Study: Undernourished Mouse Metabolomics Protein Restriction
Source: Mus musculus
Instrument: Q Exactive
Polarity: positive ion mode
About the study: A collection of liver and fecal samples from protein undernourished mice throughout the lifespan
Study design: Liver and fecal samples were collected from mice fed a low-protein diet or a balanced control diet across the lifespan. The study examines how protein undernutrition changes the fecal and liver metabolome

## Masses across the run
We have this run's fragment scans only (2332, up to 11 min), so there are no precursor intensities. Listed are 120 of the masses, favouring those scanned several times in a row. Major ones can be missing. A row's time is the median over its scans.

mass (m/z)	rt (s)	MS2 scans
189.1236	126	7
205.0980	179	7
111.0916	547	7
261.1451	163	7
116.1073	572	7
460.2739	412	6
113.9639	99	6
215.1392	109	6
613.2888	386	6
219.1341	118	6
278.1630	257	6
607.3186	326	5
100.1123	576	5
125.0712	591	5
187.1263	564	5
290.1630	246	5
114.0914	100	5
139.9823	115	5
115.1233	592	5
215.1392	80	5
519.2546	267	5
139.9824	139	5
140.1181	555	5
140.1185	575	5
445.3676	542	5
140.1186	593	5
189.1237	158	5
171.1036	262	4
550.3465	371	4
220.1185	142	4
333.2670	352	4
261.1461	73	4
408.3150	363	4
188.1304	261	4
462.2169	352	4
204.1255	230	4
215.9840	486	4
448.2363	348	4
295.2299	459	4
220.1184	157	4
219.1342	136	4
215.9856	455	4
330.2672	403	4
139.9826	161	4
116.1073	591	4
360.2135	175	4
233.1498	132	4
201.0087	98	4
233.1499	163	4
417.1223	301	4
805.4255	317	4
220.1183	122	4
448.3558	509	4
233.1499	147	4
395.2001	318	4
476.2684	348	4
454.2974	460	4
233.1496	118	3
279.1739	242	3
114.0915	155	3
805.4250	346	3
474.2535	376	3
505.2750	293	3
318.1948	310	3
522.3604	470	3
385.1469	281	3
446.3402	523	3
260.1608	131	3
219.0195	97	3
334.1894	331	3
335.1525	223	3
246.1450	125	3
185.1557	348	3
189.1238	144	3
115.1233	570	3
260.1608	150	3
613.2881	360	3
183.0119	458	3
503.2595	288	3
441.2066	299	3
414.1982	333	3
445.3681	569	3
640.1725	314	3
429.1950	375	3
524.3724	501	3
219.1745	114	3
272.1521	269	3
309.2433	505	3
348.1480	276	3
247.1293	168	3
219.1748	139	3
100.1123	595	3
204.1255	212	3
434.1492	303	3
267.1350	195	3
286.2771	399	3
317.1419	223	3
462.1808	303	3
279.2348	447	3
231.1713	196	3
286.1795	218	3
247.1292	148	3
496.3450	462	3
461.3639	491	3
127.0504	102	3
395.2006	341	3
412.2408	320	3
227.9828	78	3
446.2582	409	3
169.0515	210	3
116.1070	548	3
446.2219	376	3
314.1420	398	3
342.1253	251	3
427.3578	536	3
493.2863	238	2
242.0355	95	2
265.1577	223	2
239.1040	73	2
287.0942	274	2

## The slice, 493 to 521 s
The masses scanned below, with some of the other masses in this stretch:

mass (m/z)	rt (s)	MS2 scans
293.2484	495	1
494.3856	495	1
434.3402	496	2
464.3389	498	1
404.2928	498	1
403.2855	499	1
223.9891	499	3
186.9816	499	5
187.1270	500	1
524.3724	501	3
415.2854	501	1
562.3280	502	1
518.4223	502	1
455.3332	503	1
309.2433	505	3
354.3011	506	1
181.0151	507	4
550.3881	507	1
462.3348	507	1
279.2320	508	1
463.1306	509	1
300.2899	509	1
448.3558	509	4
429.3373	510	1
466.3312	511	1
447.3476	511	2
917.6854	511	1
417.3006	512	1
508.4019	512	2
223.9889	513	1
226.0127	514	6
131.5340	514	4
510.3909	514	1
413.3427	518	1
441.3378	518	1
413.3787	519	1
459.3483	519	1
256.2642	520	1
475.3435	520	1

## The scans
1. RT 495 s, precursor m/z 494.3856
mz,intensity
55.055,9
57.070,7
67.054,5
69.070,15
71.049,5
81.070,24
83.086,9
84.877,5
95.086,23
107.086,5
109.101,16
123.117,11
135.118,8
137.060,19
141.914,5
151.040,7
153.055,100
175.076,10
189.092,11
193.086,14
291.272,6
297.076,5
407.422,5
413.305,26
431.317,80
Ion formula probably C29H52NO5+. Confidence 0.54.
Fragment ions:
- 55.055 C4H7+
- 57.070 C4H9+
- 67.054 C5H7+
- 69.070 C5H9+
- 71.049 C4H7O+
- 81.070 C6H9+
- 83.086 C6H11+
- 95.086 C7H11+
- 107.086 C8H11+
- 109.101 C8H13+
- 123.117 C9H15+
- 135.118 C10H15+
- 137.060 C8H9O2+
- 151.040 C8H7O3+
- 153.055 C8H9O3+
- 175.076 C11H11O2+
- 189.092 C12H13O2+
- 193.086 C11H13O3+
- 291.272 C20H35O+
- 413.305 C27H41O3+
- 431.317 C27H43O4+

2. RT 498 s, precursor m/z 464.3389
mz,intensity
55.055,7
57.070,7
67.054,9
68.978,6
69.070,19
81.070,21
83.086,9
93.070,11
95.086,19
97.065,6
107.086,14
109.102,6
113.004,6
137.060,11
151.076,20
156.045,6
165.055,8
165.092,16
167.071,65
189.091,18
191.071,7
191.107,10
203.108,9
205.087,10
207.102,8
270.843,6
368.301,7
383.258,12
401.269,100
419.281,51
Ion formula probably C27H46NO5+. Confidence 0.54.
Fragment ions:
- 55.055 C4H7+
- 57.070 C4H9+
- 67.054 C5H7+
- 69.070 C5H9+
- 81.070 C6H9+
- 83.086 C6H11+
- 93.070 C7H9+
- 95.086 C7H11+
- 97.065 C6H9O+
- 107.086 C8H11+
- 109.102 C8H13+
- 137.060 C8H9O2+
- 151.076 C9H11O2+
- 156.045 C10H6NO+
- 165.055 C9H9O3+
- 165.092 C10H13O2+
- 167.071 C9H11O3+
- 189.091 C12H13O2+
- 191.071 C11H11O3+
- 191.107 C12H15O2+
- 203.108 C13H15O2+
- 205.087 C12H13O3+
- 207.102 C12H15O3+
- 383.258 C25H35O3+
- 401.269 C25H37O4+
- 419.281 C25H39O5+

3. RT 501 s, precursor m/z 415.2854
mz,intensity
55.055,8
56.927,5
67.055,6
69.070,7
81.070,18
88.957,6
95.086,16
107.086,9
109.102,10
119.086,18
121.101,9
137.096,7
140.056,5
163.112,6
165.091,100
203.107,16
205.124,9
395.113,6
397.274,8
[M+H]+ of C26H38O4; a weak lead is 11'-Carboxy-alpha-tocotrienol, CC(=CCCC1(C)CCc2c(C)c(O)c(C)c(C)c2O1)CCC=C(C)CCC(=O)O or something close to it. Confidence 0.50.
Fragment ions:
- 55.055 C4H7+
- 67.055 C5H7+
- 69.070 C5H9+
- 81.070 C6H9+
- 95.086 C7H11+
- 107.086 C8H11+
- 109.102 C8H13+
- 119.086 C9H11+
- 121.101 C9H13+
- 137.096 C9H13O+
- 163.112 C11H15O+
- 165.091 C10H13O2+
- 203.107 C13H15O2+
- 205.124 C13H17O2+
- 397.274 C26H37O3+
Candidates for C26H38O4 [M+H]+, with the chance of each:
- 11'-Carboxy-alpha-tocotrienol, CC(=CCCC1(C)CCc2c(C)c(O)c(C)c(C)c2O1)CCC=C(C)CCC(=O)O 41%
- something else 59%

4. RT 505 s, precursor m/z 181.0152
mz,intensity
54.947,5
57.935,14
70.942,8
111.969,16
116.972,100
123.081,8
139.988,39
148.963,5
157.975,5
Reads as inorganic or metal-containing ion. Confidence 0.80.

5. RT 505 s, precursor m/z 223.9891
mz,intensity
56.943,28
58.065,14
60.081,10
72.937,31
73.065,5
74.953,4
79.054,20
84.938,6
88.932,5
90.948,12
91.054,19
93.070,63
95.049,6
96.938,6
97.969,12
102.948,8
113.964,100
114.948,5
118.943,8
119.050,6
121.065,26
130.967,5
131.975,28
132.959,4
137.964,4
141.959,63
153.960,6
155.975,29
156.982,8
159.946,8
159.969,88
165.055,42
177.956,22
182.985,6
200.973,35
Reads as inorganic or metal-containing ion. Confidence 0.80.

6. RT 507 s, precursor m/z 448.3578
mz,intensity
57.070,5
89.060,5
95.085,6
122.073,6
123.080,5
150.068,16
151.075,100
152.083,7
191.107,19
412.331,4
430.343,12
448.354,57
Small ions: 89.060 C4H9O2+, 57.070 C4H9+.

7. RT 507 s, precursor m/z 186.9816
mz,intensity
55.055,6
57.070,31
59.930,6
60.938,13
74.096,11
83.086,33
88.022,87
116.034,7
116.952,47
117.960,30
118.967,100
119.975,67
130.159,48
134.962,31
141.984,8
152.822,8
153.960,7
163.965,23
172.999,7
Reads as inorganic or metal-containing ion. Confidence 0.80.

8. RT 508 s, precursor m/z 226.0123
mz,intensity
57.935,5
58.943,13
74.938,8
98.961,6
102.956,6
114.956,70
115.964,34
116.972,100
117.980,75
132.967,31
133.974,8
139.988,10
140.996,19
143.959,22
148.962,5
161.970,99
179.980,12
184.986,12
Reads as inorganic or metal-containing ion. Confidence 0.80.

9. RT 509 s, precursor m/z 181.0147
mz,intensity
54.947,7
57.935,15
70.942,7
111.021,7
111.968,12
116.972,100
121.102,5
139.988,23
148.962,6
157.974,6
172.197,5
Reads as inorganic or metal-containing ion. Confidence 0.80.

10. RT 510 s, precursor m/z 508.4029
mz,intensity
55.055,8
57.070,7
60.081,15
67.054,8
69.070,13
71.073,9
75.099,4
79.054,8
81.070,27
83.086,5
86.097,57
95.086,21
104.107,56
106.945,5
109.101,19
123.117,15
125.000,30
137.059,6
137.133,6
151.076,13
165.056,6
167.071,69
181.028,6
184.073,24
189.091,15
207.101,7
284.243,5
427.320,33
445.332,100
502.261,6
Ion formula probably C30H54NO5+. A better scan would help confirm this. Confidence 0.88.
Fragment ions:
- 55.055 C4H7+
- 57.070 C4H9+
- 67.054 C5H7+
- 69.070 C5H9+
- 79.054 C6H7+
- 81.070 C6H9+
- 83.086 C6H11+
- 95.086 C7H11+
- 109.101 C8H13+
- 123.117 C9H15+
- 137.059 C8H9O2+
- 137.133 C10H17+
- 151.076 C9H11O2+
- 165.056 C9H9O3+
- 167.071 C9H11O3+
- 189.091 C12H13O2+
- 207.101 C12H15O3+
- 427.320 C28H43O3+
- 445.332 C28H45O4+

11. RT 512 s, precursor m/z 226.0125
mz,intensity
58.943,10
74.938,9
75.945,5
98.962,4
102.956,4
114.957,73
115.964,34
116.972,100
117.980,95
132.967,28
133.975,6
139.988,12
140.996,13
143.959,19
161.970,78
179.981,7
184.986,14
Reads as inorganic or metal-containing ion. Confidence 0.80.

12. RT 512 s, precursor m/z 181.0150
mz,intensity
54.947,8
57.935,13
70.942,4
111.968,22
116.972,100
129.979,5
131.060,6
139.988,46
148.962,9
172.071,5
Reads as inorganic or metal-containing ion. Confidence 0.80.

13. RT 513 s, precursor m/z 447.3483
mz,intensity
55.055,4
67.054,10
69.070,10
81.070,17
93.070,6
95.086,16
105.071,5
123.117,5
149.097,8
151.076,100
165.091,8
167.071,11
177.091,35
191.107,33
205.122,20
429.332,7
[M+H]+ of C28H46O4; a weak lead is 13'-Carboxy-gamma-tocopherol, Cc1c(O)cc2c(c1C)OC(C)(CCCC(C)CCCC(C)CCCC(C)C(=O)O)CC2 or something close to it. Confidence 0.50. Likely class: Prenol lipids.
Fragment ions:
- 55.055 C4H7+
- 67.054 C5H7+
- 69.070 C5H9+
- 81.070 C6H9+
- 93.070 C7H9+
- 95.086 C7H11+
- 105.071 C8H9+
- 123.117 C9H15+
- 149.097 C10H13O+
- 151.076 C9H11O2+
- 165.091 C10H13O2+
- 167.071 C9H11O3+
- 177.091 C11H13O2+
- 191.107 C12H15O2+
- 205.122 C13H17O2+

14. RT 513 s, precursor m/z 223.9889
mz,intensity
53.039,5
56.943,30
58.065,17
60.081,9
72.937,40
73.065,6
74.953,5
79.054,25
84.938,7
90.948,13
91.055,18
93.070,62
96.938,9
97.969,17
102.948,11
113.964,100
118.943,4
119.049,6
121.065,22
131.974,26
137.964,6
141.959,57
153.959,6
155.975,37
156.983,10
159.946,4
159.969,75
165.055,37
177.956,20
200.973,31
Reads as inorganic or metal-containing ion. Confidence 0.80.

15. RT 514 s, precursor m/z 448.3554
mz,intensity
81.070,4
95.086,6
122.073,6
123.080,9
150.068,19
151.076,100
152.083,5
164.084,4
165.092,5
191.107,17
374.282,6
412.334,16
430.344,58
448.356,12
Ion formula probably C28H47O4+. The selected precursor is its M+1 isotope peak. Confidence 0.55.

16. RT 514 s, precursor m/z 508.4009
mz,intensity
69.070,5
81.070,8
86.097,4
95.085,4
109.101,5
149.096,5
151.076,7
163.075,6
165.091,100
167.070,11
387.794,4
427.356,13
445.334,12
Ion C30H54NO5+, likely [M+NH4]+ of C30H50O5; structure open. A better scan would help confirm this. Confidence 0.75.
Fragment ions:
- 69.070 C5H9+
- 81.070 C6H9+
- 95.085 C7H11+
- 109.101 C8H13+
- 149.096 C10H13O+
- 151.076 C9H11O2+
- 163.075 C10H11O2+
- 165.091 C10H13O2+
- 167.070 C9H11O3+
- 427.356 C29H47O2+
- 445.334 C28H45O4+

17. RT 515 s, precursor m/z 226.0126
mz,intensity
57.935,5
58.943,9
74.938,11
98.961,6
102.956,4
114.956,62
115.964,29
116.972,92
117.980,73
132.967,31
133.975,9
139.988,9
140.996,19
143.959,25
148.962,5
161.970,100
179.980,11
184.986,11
Reads as inorganic or metal-containing ion. Confidence 0.80.

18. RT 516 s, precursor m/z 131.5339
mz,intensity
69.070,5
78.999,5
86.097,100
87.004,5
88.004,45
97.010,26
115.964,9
No annotation.

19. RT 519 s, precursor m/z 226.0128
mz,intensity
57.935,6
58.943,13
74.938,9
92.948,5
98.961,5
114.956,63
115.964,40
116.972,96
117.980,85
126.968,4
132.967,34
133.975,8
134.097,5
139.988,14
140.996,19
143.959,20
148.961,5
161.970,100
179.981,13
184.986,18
Reads as inorganic or metal-containing ion. Confidence 0.80.

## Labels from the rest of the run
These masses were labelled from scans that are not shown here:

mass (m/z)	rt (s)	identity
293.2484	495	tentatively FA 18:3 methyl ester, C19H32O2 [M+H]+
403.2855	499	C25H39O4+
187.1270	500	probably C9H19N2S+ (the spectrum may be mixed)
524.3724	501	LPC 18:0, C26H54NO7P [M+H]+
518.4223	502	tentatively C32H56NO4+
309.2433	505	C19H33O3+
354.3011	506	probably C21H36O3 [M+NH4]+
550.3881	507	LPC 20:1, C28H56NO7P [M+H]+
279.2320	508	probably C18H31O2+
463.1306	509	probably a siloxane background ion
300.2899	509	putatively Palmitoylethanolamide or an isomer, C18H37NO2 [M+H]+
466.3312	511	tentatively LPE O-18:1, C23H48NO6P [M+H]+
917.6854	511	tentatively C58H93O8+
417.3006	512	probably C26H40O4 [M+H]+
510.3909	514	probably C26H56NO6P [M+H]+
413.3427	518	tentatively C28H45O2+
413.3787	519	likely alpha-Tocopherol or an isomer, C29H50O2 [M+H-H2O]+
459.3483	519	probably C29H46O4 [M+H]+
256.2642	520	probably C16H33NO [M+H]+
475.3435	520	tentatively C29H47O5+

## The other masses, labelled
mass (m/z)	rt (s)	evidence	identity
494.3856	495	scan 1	tentatively C29H52NO5+
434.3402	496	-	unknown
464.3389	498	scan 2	tentatively C27H46NO5+
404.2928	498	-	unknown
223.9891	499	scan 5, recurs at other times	probably an inorganic or metal-containing ion (perhaps background, or a peak's tail)
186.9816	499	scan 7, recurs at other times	probably an inorganic or metal-containing ion (perhaps background, or a peak's tail)
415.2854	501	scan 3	tentatively 11'-Carboxy-alpha-tocotrienol or an isomer, C26H38O4 [M+H]+
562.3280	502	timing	probably [M+K]+ of the molecule that gives 524.3724 (LPC 18:0)
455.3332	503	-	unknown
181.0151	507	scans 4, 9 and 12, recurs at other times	probably an inorganic or metal-containing ion (perhaps background, or a peak's tail)
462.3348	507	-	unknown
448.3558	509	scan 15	perhaps an isotope peak of C28H47O4+
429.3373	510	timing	probably [M+H-H2O]+ of the molecule that gives 447.3476 (tentatively 13'-Carboxy-gamma-tocopherol or an isomer)
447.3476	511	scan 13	tentatively 13'-Carboxy-gamma-tocopherol or an isomer, C28H46O4 [M+H]+
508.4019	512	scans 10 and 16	probably C30H50O5 [M+NH4]+
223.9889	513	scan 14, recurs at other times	probably an inorganic or metal-containing ion (perhaps background, or a peak's tail)
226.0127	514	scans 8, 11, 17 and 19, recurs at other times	probably an inorganic or metal-containing ion (perhaps background, or a peak's tail)
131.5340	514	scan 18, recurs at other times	unknown (perhaps background, or a peak's tail)
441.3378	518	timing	probably [M+H-H2O]+ of the molecule that gives 459.3483 (C29H46O4)

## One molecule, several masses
- At 501 s, 2 masses probably come from one molecule, LPC 18:0 (C26H54NO7P): 524.3724 [M+H]+ and 562.3280 [M+K]+.
- At 511 s, 2 masses probably come from one molecule, tentatively 13'-Carboxy-gamma-tocopherol or an isomer (C28H46O4): 447.3476 [M+H]+ and 429.3373 [M+H-H2O]+.
- At 519 s, 2 masses probably come from one molecule, C29H46O4: 459.3483 [M+H]+ and 441.3378 [M+H-H2O]+.